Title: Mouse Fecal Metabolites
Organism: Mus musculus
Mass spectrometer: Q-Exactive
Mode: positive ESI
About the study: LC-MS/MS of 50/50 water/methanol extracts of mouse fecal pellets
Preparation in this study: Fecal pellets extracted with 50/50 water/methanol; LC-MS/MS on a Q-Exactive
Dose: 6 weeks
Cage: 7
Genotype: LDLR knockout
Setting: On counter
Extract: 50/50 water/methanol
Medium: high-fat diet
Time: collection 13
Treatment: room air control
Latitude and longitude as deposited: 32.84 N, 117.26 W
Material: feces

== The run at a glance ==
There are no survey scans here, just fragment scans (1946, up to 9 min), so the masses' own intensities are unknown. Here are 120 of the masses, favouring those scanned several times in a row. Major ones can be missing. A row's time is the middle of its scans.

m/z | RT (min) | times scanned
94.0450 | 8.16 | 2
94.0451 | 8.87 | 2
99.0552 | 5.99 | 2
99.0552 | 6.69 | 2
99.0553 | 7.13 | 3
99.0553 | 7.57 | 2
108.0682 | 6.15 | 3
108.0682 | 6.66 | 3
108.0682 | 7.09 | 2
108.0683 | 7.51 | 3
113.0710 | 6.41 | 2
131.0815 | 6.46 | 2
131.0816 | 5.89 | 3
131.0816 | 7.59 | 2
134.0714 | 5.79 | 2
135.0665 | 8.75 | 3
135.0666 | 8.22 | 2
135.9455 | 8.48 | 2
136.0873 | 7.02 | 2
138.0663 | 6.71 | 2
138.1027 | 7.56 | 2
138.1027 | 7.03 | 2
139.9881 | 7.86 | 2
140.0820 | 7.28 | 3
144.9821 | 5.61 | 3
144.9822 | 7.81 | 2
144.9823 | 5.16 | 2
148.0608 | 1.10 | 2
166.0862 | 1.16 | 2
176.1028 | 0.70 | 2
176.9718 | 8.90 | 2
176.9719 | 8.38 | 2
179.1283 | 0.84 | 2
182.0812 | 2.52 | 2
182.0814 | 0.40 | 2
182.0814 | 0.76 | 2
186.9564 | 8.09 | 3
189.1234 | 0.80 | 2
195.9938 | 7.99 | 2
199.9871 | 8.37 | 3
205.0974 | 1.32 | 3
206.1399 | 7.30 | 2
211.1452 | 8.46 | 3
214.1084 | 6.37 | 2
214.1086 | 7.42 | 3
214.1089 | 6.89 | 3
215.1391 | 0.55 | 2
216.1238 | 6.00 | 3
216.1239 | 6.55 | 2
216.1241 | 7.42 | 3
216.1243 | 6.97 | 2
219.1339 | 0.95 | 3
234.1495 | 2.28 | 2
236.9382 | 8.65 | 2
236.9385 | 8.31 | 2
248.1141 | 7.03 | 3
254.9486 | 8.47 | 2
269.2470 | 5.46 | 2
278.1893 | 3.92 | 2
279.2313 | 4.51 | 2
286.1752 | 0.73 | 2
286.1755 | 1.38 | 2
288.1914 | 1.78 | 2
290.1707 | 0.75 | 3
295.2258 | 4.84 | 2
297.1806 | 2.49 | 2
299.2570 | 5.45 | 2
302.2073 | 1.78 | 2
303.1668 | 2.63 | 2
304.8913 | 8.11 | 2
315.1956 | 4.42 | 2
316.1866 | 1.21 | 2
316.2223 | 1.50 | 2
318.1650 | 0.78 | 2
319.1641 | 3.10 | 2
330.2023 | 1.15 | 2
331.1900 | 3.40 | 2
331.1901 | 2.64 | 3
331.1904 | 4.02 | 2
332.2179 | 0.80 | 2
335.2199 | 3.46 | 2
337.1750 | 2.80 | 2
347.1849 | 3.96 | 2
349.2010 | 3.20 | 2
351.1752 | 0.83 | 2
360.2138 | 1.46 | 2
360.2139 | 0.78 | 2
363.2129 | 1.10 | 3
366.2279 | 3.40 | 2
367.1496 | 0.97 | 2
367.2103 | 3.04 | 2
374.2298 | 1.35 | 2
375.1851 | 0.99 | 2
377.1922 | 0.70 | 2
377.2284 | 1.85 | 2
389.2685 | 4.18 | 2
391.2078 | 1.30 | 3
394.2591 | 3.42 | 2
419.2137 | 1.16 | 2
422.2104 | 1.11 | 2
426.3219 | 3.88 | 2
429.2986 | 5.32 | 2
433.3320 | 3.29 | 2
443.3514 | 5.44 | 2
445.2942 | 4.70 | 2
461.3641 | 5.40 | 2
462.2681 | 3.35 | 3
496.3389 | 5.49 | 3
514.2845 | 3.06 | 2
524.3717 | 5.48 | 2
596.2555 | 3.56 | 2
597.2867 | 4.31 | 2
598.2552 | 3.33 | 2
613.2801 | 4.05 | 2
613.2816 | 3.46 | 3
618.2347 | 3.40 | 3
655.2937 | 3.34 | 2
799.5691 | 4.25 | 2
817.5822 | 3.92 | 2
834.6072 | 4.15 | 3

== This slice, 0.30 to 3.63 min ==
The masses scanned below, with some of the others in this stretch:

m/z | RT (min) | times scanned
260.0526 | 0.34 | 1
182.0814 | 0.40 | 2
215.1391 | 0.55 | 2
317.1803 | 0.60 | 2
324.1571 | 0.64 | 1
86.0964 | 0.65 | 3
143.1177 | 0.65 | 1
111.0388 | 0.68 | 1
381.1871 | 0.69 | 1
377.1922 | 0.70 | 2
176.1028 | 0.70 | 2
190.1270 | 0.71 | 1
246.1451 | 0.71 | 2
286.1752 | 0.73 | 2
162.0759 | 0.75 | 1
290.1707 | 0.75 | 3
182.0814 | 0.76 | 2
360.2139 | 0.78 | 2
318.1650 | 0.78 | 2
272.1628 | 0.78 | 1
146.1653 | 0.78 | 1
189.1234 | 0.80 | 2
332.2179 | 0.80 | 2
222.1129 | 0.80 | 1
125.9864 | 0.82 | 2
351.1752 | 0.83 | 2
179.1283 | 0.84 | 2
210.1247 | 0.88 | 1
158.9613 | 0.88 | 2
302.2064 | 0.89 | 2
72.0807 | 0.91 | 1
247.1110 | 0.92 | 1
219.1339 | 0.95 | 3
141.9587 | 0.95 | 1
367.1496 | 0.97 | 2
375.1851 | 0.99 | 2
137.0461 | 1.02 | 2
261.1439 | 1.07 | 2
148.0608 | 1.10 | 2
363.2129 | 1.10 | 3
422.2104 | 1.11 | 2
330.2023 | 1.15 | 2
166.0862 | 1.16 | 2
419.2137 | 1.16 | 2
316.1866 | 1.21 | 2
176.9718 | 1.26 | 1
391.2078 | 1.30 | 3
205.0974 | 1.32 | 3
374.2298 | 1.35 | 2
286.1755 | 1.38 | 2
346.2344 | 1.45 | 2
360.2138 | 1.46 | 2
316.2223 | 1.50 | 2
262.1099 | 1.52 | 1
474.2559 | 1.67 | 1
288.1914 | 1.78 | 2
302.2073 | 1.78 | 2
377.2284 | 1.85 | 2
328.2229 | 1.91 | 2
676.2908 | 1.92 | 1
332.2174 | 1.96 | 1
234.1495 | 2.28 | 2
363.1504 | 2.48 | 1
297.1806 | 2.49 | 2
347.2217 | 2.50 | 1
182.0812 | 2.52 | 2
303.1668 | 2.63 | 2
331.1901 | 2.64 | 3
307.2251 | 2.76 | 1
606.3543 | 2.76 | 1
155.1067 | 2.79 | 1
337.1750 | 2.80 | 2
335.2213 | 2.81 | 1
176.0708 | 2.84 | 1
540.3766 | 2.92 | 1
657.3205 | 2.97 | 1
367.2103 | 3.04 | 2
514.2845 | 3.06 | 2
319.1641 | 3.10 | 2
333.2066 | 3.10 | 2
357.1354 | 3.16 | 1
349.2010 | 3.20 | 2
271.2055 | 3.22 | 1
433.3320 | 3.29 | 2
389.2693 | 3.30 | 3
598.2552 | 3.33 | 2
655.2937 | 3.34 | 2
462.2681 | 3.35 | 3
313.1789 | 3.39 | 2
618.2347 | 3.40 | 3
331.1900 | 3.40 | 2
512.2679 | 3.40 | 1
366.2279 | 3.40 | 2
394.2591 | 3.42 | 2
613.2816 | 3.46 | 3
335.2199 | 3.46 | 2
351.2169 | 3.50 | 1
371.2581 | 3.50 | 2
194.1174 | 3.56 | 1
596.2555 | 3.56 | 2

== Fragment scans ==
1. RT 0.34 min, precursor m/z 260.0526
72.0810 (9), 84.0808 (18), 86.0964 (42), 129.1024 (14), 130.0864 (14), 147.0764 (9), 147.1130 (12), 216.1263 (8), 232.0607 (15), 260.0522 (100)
Ion C8H15KNO6+, likely [M+K]+ of C8H15NO6; structure open. Class: Organooxygen compounds. This ion alone may not settle the call.
Peak formulas, by exact mass: 260.0522 C8H15KNO6+ (precursor) | 130.0864 C6H12NO2+ | 86.0964 C5H12N+ | 84.0808 C5H10N+ | 72.0810 C4H10N+

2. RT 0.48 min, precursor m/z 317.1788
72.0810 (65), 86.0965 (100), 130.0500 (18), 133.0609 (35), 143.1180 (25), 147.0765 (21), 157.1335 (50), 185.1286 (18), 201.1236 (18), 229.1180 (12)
Small ions: 86.0965 C5H12N+, 72.0810 C4H10N+.

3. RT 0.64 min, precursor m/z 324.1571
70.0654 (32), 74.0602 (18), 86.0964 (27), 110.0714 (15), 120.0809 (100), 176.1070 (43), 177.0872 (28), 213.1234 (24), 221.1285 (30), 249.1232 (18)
[M+H]+ of C15H21N3O5; a weak lead is Phe-Thr-Gly, CC(O)C(NC(=O)C(N)Cc1ccccc1)C(=O)NCC(=O)O or something close to it.
Peak formulas, by exact mass: 249.1232 C13H17N2O3+ (C2H5NO2 lost) | 221.1285 C12H17N2O2+ | 213.1234 C10H17N2O3+ | 177.0872 C6H13N2O4+ | 176.1070 C11H14NO+ | 120.0809 C8H10N+ | 110.0714 C5H8N3+ | 86.0964 C5H12N+ | 74.0602 C3H8NO+ | 70.0654 C4H8N+

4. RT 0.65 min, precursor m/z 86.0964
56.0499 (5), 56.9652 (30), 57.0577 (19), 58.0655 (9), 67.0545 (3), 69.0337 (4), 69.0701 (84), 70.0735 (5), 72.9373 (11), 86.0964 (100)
Ion C5H12N+, likely [M+H]+ of C5H11N; structure open. A better scan would help confirm this.
Peak formulas, by exact mass: 86.0964 C5H12N+ (precursor) | 69.0701 C5H9+ (NH3 lost) | 58.0655 C3H8N+ (C2H4 lost) | 56.0499 C3H6N+ (C2H6 lost)
Chance of each structure for C5H11N [M+H]+: Piperidine, C1CCNCC1, p=14% | pentan-2-imine, CCCC(C)=N, p=6% | something else, p=80%

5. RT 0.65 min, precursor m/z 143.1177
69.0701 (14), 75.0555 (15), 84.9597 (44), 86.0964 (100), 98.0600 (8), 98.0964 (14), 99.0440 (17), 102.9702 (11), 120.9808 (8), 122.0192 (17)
Tentative composition C7H15N2O+. May be an in-source fragment.
Peak formulas, by exact mass: 98.0964 C6H12N+ (CH3NO lost) | 98.0600 C5H8NO+ (C2H7N lost) | 86.0964 C5H12N+ (C2H3NO lost) | 75.0555 C2H7N2O+ (C5H8 lost) | 69.0701 C5H9+ (C2H6N2O lost)

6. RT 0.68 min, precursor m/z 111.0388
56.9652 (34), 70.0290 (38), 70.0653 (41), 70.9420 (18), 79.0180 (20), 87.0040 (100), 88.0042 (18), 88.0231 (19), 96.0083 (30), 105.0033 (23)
Unknown.

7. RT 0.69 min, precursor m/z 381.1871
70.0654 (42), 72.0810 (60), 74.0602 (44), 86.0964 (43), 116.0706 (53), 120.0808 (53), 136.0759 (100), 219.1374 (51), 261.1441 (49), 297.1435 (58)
Ion C15H29N2O9+, likely [M+H]+ of C15H28N2O9; structure open. A better scan would help confirm this.
Peak formulas, by exact mass: 297.1435 C14H21N2O5+ | 261.1441 C11H21N2O5+ | 219.1374 C14H19O2+ | 136.0759 C8H10NO+ | 120.0808 C8H10N+ | 116.0706 C5H10NO2+ | 86.0964 C5H12N+ | 74.0602 C3H8NO+ | 72.0810 C4H10N+ | 70.0654 C4H8N+

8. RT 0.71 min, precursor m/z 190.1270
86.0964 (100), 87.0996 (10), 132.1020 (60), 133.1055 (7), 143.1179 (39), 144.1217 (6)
Ion C8H17N2O3+, likely [M+H]+ of C8H16N2O3; structure open. Class: Carboxylic acids and derivatives. What was isolated is the M+1 isotope of that ion.

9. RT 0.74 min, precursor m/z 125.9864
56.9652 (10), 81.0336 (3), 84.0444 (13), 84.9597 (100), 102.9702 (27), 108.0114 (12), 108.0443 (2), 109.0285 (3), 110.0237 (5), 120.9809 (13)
Reads as calcium adduct ion (CaC3H4NO2+).

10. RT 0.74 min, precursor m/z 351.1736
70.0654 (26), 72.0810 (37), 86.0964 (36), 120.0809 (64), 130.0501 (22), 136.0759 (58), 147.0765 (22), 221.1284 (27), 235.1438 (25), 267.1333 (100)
Ion C14H27N2O8+, likely [M+H]+ of C14H26N2O8; structure open. Class: Carboxylic acids and derivatives.
Peak formulas, by exact mass: 267.1333 C13H19N2O4+ | 235.1438 C13H19N2O2+ | 221.1284 C12H17N2O2+ | 147.0765 C5H11N2O3+ | 136.0759 C8H10NO+ | 130.0501 C5H8NO3+ | 120.0809 C8H10N+ | 86.0964 C5H12N+ | 72.0810 C4H10N+ | 70.0654 C4H8N+
Chance of each structure for C14H26N2O8 [M+H]+: CC(C)CC(NC(=O)CNCC(=O)C(O)C(O)C(O)CO)C(=O)O (in silico), p=10% | CCC(C)C(NC(=O)CNCC(=O)C(O)C(O)C(O)CO)C(=O)O (in silico), p=3% | something else, p=87%

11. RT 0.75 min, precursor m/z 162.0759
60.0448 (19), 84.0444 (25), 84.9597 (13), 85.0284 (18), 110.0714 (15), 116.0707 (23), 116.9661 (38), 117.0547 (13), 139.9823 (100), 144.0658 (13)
Composition C6H12NO4+; not identified further.

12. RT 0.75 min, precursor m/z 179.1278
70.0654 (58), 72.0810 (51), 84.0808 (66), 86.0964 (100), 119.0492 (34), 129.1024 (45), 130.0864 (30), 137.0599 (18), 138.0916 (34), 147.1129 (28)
Small ions: 86.0964 C5H12N+, 84.0808 C5H10N+, 72.0810 C4H10N+, 70.0654 C4H8N+.

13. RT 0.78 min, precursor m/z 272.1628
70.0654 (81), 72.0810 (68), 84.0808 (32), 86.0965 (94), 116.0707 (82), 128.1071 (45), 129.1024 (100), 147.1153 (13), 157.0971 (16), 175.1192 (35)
Small ions: 116.0707 C5H10NO2+, 86.0965 C5H12N+, 84.0808 C5H10N+, 72.0810 C4H10N+, 70.0654 C4H8N+.

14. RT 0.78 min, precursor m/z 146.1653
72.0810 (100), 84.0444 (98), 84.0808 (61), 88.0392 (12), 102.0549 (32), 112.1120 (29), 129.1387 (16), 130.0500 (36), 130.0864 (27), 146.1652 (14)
spermidine, NCCCCNCCCN; C7H19N3, [M+H]+. No standard was run. Some main peaks are unassigned, so the spectrum may be mixed.

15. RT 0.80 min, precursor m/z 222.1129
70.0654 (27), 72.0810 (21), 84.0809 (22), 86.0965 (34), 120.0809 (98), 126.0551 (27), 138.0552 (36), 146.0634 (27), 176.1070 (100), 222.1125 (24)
Ion C12H16NO3+, likely [M+H]+ of C12H15NO3; structure open.
Peak formulas, by exact mass: 222.1125 C12H16NO3+ (precursor) | 176.1070 C11H14NO+ (CH2O2 lost) | 138.0552 C7H8NO2+ (C5H8O lost) | 126.0551 C6H8NO2+ (C6H8O lost) | 120.0809 C8H10N+ | 86.0965 C5H12N+ | 84.0809 C5H10N+ | 72.0810 C4H10N+ | 70.0654 C4H8N+

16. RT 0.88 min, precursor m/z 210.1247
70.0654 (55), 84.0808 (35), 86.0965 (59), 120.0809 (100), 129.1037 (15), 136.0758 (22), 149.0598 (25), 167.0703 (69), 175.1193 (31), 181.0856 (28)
Ranked ion formulas (unconfirmed): C8H21NO3P+, score 0.34. Small ions: 120.0809 C8H10N+, 86.0965 C5H12N+, 84.0808 C5H10N+, 70.0654 C4H8N+.

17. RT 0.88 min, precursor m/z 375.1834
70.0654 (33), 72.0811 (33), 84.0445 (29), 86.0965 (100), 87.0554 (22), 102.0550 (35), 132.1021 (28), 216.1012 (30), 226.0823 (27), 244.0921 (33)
Small ions: 102.0550 C4H8NO2+, 87.0554 C3H7N2O+, 86.0965 C5H12N+, 84.0445 C4H6NO+, 72.0811 C4H10N+, 70.0654 C4H8N+.

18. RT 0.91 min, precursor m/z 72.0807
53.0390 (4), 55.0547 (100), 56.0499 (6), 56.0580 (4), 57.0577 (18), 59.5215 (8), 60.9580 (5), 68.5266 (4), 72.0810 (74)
Composition C4H10N+; not identified further.
Peak formulas, by exact mass: 72.0810 C4H10N+ (precursor) | 56.0499 C3H6N+ (CH4 lost) | 55.0547 C4H7+ (NH3 lost)

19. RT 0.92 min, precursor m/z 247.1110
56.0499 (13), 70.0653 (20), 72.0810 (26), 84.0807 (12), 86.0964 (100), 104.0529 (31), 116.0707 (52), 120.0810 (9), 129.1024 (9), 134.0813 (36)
[M+H]+ of C10H18N2O3S; a weak lead is Methionylproline, CSCCC(N)C(=O)N1CCCC1C(=O)O or something close to it.
Peak formulas, by exact mass: 134.0813 C5H12NO3+ | 129.1024 C6H13N2O+ | 120.0810 C8H10N+ | 116.0707 C5H10NO2+ | 104.0529 C4H10NS+ | 86.0964 C5H12N+ | 84.0807 C5H10N+ | 72.0810 C4H10N+ | 70.0653 C4H8N+ | 56.0499 C3H6N+

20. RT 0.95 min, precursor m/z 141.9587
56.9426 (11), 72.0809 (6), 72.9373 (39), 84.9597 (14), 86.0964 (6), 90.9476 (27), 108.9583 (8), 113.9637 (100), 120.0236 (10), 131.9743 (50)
Likely inorganic or metal-containing ion.

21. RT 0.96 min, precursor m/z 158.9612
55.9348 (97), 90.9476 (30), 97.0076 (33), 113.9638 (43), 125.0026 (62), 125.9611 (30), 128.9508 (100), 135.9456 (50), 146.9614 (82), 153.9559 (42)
Likely inorganic or metal-containing ion.

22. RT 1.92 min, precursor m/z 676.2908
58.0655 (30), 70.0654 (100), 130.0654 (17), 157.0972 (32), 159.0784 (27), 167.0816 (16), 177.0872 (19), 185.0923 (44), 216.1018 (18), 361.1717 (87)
Ion C30H42N7O11+, likely [M+H]+ of C30H41N7O11; structure open. Class: Polypeptides.
Peak formulas, by exact mass: 216.1018 C13H14NO2+ | 185.0923 C8H13N2O3+ | 177.0872 C6H13N2O4+ | 167.0816 C8H11N2O2+ | 159.0784 C9H9N3+• | 157.0972 C7H13N2O2+ | 130.0654 C9H8N+ | 70.0654 C4H8N+ | 58.0655 C3H8N+

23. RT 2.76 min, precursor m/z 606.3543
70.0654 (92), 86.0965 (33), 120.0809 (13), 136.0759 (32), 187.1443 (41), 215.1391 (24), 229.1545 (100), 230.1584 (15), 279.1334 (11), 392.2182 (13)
Ion C30H48N5O8+, likely [M+H]+ of C30H47N5O8; structure open. Class: Polypeptides.
Peak formulas, by exact mass: 392.2182 C20H30N3O5+ | 279.1334 C14H19N2O4+ | 229.1545 C11H21N2O3+ | 215.1391 C10H19N2O3+ | 187.1443 C9H19N2O2+ | 136.0759 C8H10NO+ | 120.0809 C8H10N+ | 86.0965 C5H12N+ | 70.0654 C4H8N+

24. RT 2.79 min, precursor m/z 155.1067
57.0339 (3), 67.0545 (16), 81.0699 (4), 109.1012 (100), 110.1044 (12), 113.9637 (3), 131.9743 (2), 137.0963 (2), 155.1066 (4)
Composition C9H15O2+; not identified further.
Peak formulas, by exact mass: 155.1066 C9H15O2+ (precursor) | 109.1012 C8H13+ (CH2O2 lost) | 81.0699 C6H9+ (C3H6O2 lost) | 67.0545 C5H7+ (C4H8O2 lost)

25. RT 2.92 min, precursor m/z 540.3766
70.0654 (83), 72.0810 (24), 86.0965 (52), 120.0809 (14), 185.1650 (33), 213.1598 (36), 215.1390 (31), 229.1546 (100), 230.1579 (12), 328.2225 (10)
Ion C27H50N5O6+, likely [M+H]+ of C27H49N5O6; structure open.
Peak formulas, by exact mass: 328.2225 C16H30N3O4+ | 229.1546 C11H21N2O3+ | 215.1390 C10H19N2O3+ | 213.1598 C11H21N2O2+ | 185.1650 C10H21N2O+ | 120.0809 C8H10N+ | 86.0965 C5H12N+ | 72.0810 C4H10N+ | 70.0654 C4H8N+

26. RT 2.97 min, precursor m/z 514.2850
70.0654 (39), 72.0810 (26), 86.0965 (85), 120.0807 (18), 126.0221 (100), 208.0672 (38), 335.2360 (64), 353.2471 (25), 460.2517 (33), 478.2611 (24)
Ion C26H44NO7S+, likely [M+H]+ of C26H43NO7S; structure open.
Peak formulas, by exact mass: 478.2611 C26H40NO5S+ (2 H2O lost) | 460.2517 C26H38NO4S+ (3 H2O lost) | 353.2471 C24H33O2+ | 335.2360 C24H31O+ | 126.0221 C2H8NO3S+ | 120.0807 C8H10N+ | 86.0965 C5H12N+ | 72.0810 C4H10N+ | 70.0654 C4H8N+
Chance of each structure for C26H43NO7S [M+H]+: 7-oxo-taurodeoxycholate, CC(CCC(=O)NCCS(=O)(=O)O)C1CCC2C3C(=O)CC4CC(O)CCC4(C)C3CC(O)C12C, p=18% | CC(CCC(=O)NCCS(=O)(=O)O)C1CCC2C3C(=O)C(O)C4CC(O)CCC4(C)C3CCC12C (in silico), p=4% | CC(CCC(=O)NCCS(=O)(=O)O)C1CC(O)C2=C3CCC4CC(O)CCC4(C)C3CC(O)C21C (in silico), p=3% | something else, p=75%

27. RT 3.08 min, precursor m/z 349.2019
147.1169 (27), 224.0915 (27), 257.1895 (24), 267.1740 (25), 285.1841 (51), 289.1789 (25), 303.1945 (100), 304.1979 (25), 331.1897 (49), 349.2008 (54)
C20H29O5+ fits the precursor's mass; [M+H]+ of C20H28O5. Structure not assigned.
Peak formulas, by exact mass: 349.2008 C20H29O5+ (precursor) | 331.1897 C20H27O4+ (H2O lost) | 303.1945 C19H27O3+ (CH2O2 lost) | 289.1789 C18H25O3+ (C2H4O2 lost) | 285.1841 C19H25O2+ (CH2O2 + H2O lost) | 267.1740 C19H23O+ | 257.1895 C18H25O+ (C2H4O4 lost) | 147.1169 C11H15+

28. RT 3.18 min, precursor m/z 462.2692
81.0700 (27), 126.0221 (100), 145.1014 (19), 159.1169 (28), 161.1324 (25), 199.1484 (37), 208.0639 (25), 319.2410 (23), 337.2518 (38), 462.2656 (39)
Level 3: related to the [M+H-2H2O]+ ion of (((7a,12b)-7,12-dihydroxy-24-oxocholan-24-yl)amino)ethanesulfonic acid, CC(CCC(=O)NCCS(=O)(=O)O)C1CCC2C3C(O)CC4CCCCC4(C)C3CC(O)C12C, with -H2 (-2.0157 Da). Ion formula C26H40NO4S+. The scaffold is a hypothesis.
Peak formulas, by exact mass: 462.2656 C26H40NO4S+ (precursor) | 337.2518 C24H33O+ | 319.2410 C24H31+ | 208.0639 C7H14NO4S+ | 199.1484 C15H19+ | 161.1324 C12H17+ | 159.1169 C12H15+ | 145.1014 C11H13+ | 126.0221 C2H8NO3S+ | 81.0700 C6H9+

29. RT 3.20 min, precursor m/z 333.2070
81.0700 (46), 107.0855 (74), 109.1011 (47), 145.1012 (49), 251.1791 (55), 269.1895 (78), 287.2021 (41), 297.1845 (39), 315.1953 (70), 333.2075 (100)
Composition C20H29O4+; not identified further.
Peak formulas, by exact mass: 333.2075 C20H29O4+ (precursor) | 315.1953 C20H27O3+ (H2O lost) | 297.1845 C20H25O2+ (2 H2O lost) | 287.2021 C19H27O2+ (CH2O2 lost) | 269.1895 C19H25O+ (CH2O2 + H2O lost) | 251.1791 C19H23+ | 145.1012 C11H13+ | 109.1011 C8H13+ | 107.0855 C8H11+ | 81.0700 C6H9+

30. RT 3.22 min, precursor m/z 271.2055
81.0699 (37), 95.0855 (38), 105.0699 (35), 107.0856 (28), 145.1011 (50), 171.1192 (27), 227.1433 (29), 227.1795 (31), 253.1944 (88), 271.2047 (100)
Composition C19H27O+; not identified further.
Peak formulas, by exact mass: 271.2047 C19H27O+ (precursor) | 253.1944 C19H25+ (H2O lost) | 227.1795 C17H23+ (C2H4O lost) | 227.1433 C16H19O+ (C3H8 lost) | 145.1011 C11H13+ | 107.0856 C8H11+ | 105.0699 C8H9+ | 95.0855 C7H11+ | 81.0699 C6H9+

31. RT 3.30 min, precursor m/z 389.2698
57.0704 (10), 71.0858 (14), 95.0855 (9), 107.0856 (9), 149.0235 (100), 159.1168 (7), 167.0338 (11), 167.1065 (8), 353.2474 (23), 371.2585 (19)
Composition C24H37O4+; not identified further. Class: Steroids and steroid derivatives.
Peak formulas, by exact mass: 371.2585 C24H35O3+ (H2O lost) | 353.2474 C24H33O2+ (2 H2O lost) | 167.1065 C10H15O2+ | 167.0338 C8H7O4+ | 159.1168 C12H15+ | 149.0235 C8H5O3+ | 107.0856 C8H11+ | 95.0855 C7H11+ | 71.0858 C5H11+ | 57.0704 C4H9+

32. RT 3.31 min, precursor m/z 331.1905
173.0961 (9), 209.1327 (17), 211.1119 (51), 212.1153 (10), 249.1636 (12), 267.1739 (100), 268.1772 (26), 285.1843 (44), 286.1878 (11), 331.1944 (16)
Composition C20H27O4+; not identified further. Class: Prenol lipids.
Peak formulas, by exact mass: 331.1944 C20H27O4+ (precursor) | 285.1843 C19H25O2+ (CH2O2 lost) | 267.1739 C19H23O+ (CH2O2 + H2O lost) | 249.1636 C19H21+ | 211.1119 C15H15O+ | 209.1327 C16H17+ | 173.0961 C12H13O+

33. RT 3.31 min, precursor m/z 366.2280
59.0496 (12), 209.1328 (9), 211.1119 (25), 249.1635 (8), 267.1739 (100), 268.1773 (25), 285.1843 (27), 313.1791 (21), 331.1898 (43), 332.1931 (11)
Ion C20H32NO5+, likely [M+NH4]+ of C20H28O5; structure open. Class: Prenol lipids.
Peak formulas, by exact mass: 331.1898 C20H27O4+ (H2O + NH3 lost) | 313.1791 C20H25O3+ (2 H2O + NH3 lost) | 285.1843 C19H25O2+ | 267.1739 C19H23O+ | 249.1635 C19H21+ | 59.0496 C3H7O+

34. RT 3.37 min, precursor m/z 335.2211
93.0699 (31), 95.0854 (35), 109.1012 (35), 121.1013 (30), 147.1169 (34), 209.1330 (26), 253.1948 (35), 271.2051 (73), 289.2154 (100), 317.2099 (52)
Ion C20H31O4+, likely [M+H]+ of C20H30O4; structure open.
Peak formulas, by exact mass: 317.2099 C20H29O3+ (H2O lost) | 289.2154 C19H29O2+ (CH2O2 lost) | 271.2051 C19H27O+ (CH2O2 + H2O lost) | 253.1948 C19H25+ | 147.1169 C11H15+ | 121.1013 C9H13+ | 109.1012 C8H13+ | 95.0854 C7H11+ | 93.0699 C7H9+
Chance of each structure for C20H30O4 [M+H]+: CC1(C(=O)O)CCCC2(C)C3CCC4CC3(CCC12)CC4C(=O)O, p=7% | C=CC1(C)CC(O)C2(CCC3C(C)(C(=O)O)CCCC3(C)C2=O)C1, p=7% | something else, p=86%

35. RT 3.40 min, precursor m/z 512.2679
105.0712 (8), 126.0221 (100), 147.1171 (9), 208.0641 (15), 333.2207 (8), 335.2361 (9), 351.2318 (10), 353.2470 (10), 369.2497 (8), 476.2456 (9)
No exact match. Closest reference: Taurocholic acid, CC(CCC(=O)NCCS(=O)(=O)O)C1CCC2C3C(O)CC4CC(O)CCC4(C)C3CC(O)C12C ([M+H-H2O]+ 498.2884), shifted by +13.9793 (+O -H2). Ion formula C26H42NO7S+. Treat the relationship as a lead only.
Peak formulas, by exact mass: 351.2318 C24H31O2+ | 333.2207 C24H29O+ | 208.0641 C7H14NO4S+ | 147.1171 C11H15+ | 126.0221 C2H8NO3S+

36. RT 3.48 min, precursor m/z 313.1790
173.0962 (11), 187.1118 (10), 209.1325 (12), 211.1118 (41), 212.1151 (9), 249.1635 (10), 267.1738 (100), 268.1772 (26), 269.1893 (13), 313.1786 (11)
Appears at about the same time as scan 33, and together they fit one molecule, C20H28O5, as [M+NH4]+ there and [M+H-2H2O]+ here. So this ion is probably C20H25O3+.
Peak formulas, by exact mass: 313.1786 C20H25O3+ (precursor) | 269.1893 C19H25O+ (CO2 lost) | 267.1738 C19H23O+ (CH2O2 lost) | 249.1635 C19H21+ (CH2O2 + H2O lost) | 211.1118 C15H15O+ | 209.1325 C16H17+ | 187.1118 C13H15O+ | 173.0962 C12H13O+

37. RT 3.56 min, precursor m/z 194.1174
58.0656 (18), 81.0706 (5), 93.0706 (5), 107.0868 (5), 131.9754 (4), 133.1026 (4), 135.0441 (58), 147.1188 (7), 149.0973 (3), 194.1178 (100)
Composition C11H16NO2+; not identified further.
Peak formulas, by exact mass: 194.1178 C11H16NO2+ (precursor) | 135.0441 C8H7O2+ (C3H9N lost) | 93.0706 C7H9+ | 81.0706 C6H9+ | 58.0656 C3H8N+

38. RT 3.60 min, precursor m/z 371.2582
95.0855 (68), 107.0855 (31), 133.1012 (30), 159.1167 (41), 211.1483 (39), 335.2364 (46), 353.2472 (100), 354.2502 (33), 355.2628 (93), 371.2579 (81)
Composition C24H35O3+; not identified further. Class: Steroids and steroid derivatives. May be an in-source fragment.
Peak formulas, by exact mass: 371.2579 C24H35O3+ (precursor) | 353.2472 C24H33O2+ (H2O lost) | 335.2364 C24H31O+ (2 H2O lost) | 211.1483 C16H19+ | 159.1167 C12H15+ | 133.1012 C10H13+ | 107.0855 C8H11+ | 95.0855 C7H11+

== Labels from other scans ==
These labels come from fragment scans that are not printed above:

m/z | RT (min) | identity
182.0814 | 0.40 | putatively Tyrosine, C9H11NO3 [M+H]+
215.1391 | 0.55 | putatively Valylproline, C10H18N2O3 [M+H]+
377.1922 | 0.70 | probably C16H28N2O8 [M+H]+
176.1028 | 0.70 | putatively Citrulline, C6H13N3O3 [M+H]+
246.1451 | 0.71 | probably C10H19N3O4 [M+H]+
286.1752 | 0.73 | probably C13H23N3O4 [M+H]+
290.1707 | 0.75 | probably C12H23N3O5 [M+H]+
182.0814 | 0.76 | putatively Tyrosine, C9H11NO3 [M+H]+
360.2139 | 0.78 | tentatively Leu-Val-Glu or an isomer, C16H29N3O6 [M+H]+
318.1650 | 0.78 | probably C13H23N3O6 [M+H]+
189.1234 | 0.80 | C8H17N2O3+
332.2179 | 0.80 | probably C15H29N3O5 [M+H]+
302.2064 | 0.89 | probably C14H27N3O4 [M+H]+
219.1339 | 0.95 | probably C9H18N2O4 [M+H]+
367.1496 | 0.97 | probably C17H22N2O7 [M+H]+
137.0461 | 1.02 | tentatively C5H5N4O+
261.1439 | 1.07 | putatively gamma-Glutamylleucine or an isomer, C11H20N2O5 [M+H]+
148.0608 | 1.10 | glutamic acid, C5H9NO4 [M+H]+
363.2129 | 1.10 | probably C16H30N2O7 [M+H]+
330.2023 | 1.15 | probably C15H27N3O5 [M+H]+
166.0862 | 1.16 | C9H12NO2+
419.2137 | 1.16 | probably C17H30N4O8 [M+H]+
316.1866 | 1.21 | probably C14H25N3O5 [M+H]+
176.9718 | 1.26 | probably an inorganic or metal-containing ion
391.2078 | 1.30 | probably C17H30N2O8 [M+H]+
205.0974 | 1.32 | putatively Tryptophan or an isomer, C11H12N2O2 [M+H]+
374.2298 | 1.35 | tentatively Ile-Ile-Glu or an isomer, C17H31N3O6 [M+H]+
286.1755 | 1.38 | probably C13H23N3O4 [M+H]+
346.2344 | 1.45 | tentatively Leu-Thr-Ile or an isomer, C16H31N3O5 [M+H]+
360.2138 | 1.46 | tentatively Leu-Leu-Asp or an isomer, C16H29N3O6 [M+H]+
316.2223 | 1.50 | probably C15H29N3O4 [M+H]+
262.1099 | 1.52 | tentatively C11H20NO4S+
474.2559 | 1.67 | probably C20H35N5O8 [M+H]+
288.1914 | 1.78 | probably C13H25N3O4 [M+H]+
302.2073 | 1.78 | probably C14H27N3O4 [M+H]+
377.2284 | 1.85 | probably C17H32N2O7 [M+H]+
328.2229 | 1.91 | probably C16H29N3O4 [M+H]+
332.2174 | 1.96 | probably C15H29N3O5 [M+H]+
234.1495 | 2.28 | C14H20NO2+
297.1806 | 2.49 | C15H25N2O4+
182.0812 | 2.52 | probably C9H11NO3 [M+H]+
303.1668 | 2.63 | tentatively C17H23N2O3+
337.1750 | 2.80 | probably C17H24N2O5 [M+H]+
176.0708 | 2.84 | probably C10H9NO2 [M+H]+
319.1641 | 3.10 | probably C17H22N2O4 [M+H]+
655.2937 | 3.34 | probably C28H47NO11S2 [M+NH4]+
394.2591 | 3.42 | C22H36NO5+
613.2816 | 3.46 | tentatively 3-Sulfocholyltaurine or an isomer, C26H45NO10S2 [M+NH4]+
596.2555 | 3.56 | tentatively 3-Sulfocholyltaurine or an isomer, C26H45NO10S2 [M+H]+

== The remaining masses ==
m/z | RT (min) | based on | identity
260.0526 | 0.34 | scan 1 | probably C8H15NO6 [M+K]+
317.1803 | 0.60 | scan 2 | unknown
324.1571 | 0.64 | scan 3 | tentatively Phe-Thr-Gly or an isomer, C15H21N3O5 [M+H]+
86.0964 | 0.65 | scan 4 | probably C5H11N [M+H]+
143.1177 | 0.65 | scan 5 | tentatively C7H15N2O+
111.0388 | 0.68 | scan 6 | unknown
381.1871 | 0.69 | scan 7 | probably C15H28N2O9 [M+H]+
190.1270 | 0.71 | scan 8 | perhaps an isotope peak of C8H17N2O3+
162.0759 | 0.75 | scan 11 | probably C6H12NO4+
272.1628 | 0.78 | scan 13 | unknown
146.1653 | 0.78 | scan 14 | likely spermidine, C7H19N3 [M+H]+ (the spectrum may be mixed)
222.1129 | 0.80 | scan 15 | probably C12H15NO3 [M+H]+
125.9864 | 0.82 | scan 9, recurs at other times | probably a calcium adduct ion (perhaps background, or a peak's tail)
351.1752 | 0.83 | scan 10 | probably C14H26N2O8 [M+H]+
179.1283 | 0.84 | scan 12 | unknown
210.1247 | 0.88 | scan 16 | unknown
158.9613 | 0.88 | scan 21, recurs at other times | probably an inorganic or metal-containing ion (perhaps background, or a peak's tail)
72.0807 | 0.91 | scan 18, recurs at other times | C4H10N+ (perhaps background, or a peak's tail)
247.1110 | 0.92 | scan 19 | tentatively Methionylproline or an isomer, C10H18N2O3S [M+H]+
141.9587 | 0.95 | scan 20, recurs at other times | probably an inorganic or metal-containing ion (perhaps background, or a peak's tail)
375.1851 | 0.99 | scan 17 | unknown
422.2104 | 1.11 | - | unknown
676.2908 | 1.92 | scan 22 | probably C30H41N7O11 [M+H]+
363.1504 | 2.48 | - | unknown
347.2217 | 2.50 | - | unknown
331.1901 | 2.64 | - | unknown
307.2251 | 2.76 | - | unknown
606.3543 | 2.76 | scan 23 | probably C30H47N5O8 [M+H]+
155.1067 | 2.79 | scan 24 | C9H15O2+
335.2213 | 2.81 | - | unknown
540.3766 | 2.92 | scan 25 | probably C27H49N5O6 [M+H]+
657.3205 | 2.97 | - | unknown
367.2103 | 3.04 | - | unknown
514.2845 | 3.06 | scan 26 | probably C26H43NO7S [M+H]+
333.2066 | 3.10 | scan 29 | C20H29O4+
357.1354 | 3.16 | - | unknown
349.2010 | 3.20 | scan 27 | probably C20H28O5 [M+H]+
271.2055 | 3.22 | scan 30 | C19H27O+
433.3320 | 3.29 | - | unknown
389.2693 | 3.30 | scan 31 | C24H37O4+
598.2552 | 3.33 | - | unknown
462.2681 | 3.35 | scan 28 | C26H40NO4S+
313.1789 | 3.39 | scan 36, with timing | probably [M+H-2H2O]+ of the molecule that gives 366.2279 (C20H28O5)
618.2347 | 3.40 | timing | probably [M+Na]+ of the molecule that gives 613.2816 (tentatively 3-Sulfocholyltaurine or an isomer)
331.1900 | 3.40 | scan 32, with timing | probably [M+H-H2O]+ of the molecule that gives 366.2279 (C20H28O5)
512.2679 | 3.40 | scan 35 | C26H42NO7S+
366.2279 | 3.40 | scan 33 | probably C20H28O5 [M+NH4]+
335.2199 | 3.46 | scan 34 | probably C20H30O4 [M+H]+
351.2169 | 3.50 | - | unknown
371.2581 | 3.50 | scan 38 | C24H35O3+
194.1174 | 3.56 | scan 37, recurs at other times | C11H16NO2+ (perhaps background, or a peak's tail)

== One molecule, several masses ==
- At 3.40 min, 3 masses probably come from one molecule, C20H28O5: 366.2279 [M+NH4]+, 331.1900 [M+H-H2O]+ and 313.1789 [M+H-2H2O]+.
- At 3.46 min, 2 masses probably come from one molecule, tentatively 3-Sulfocholyltaurine or an isomer (C26H45NO10S2): 613.2816 [M+NH4]+ and 618.2347 [M+Na]+.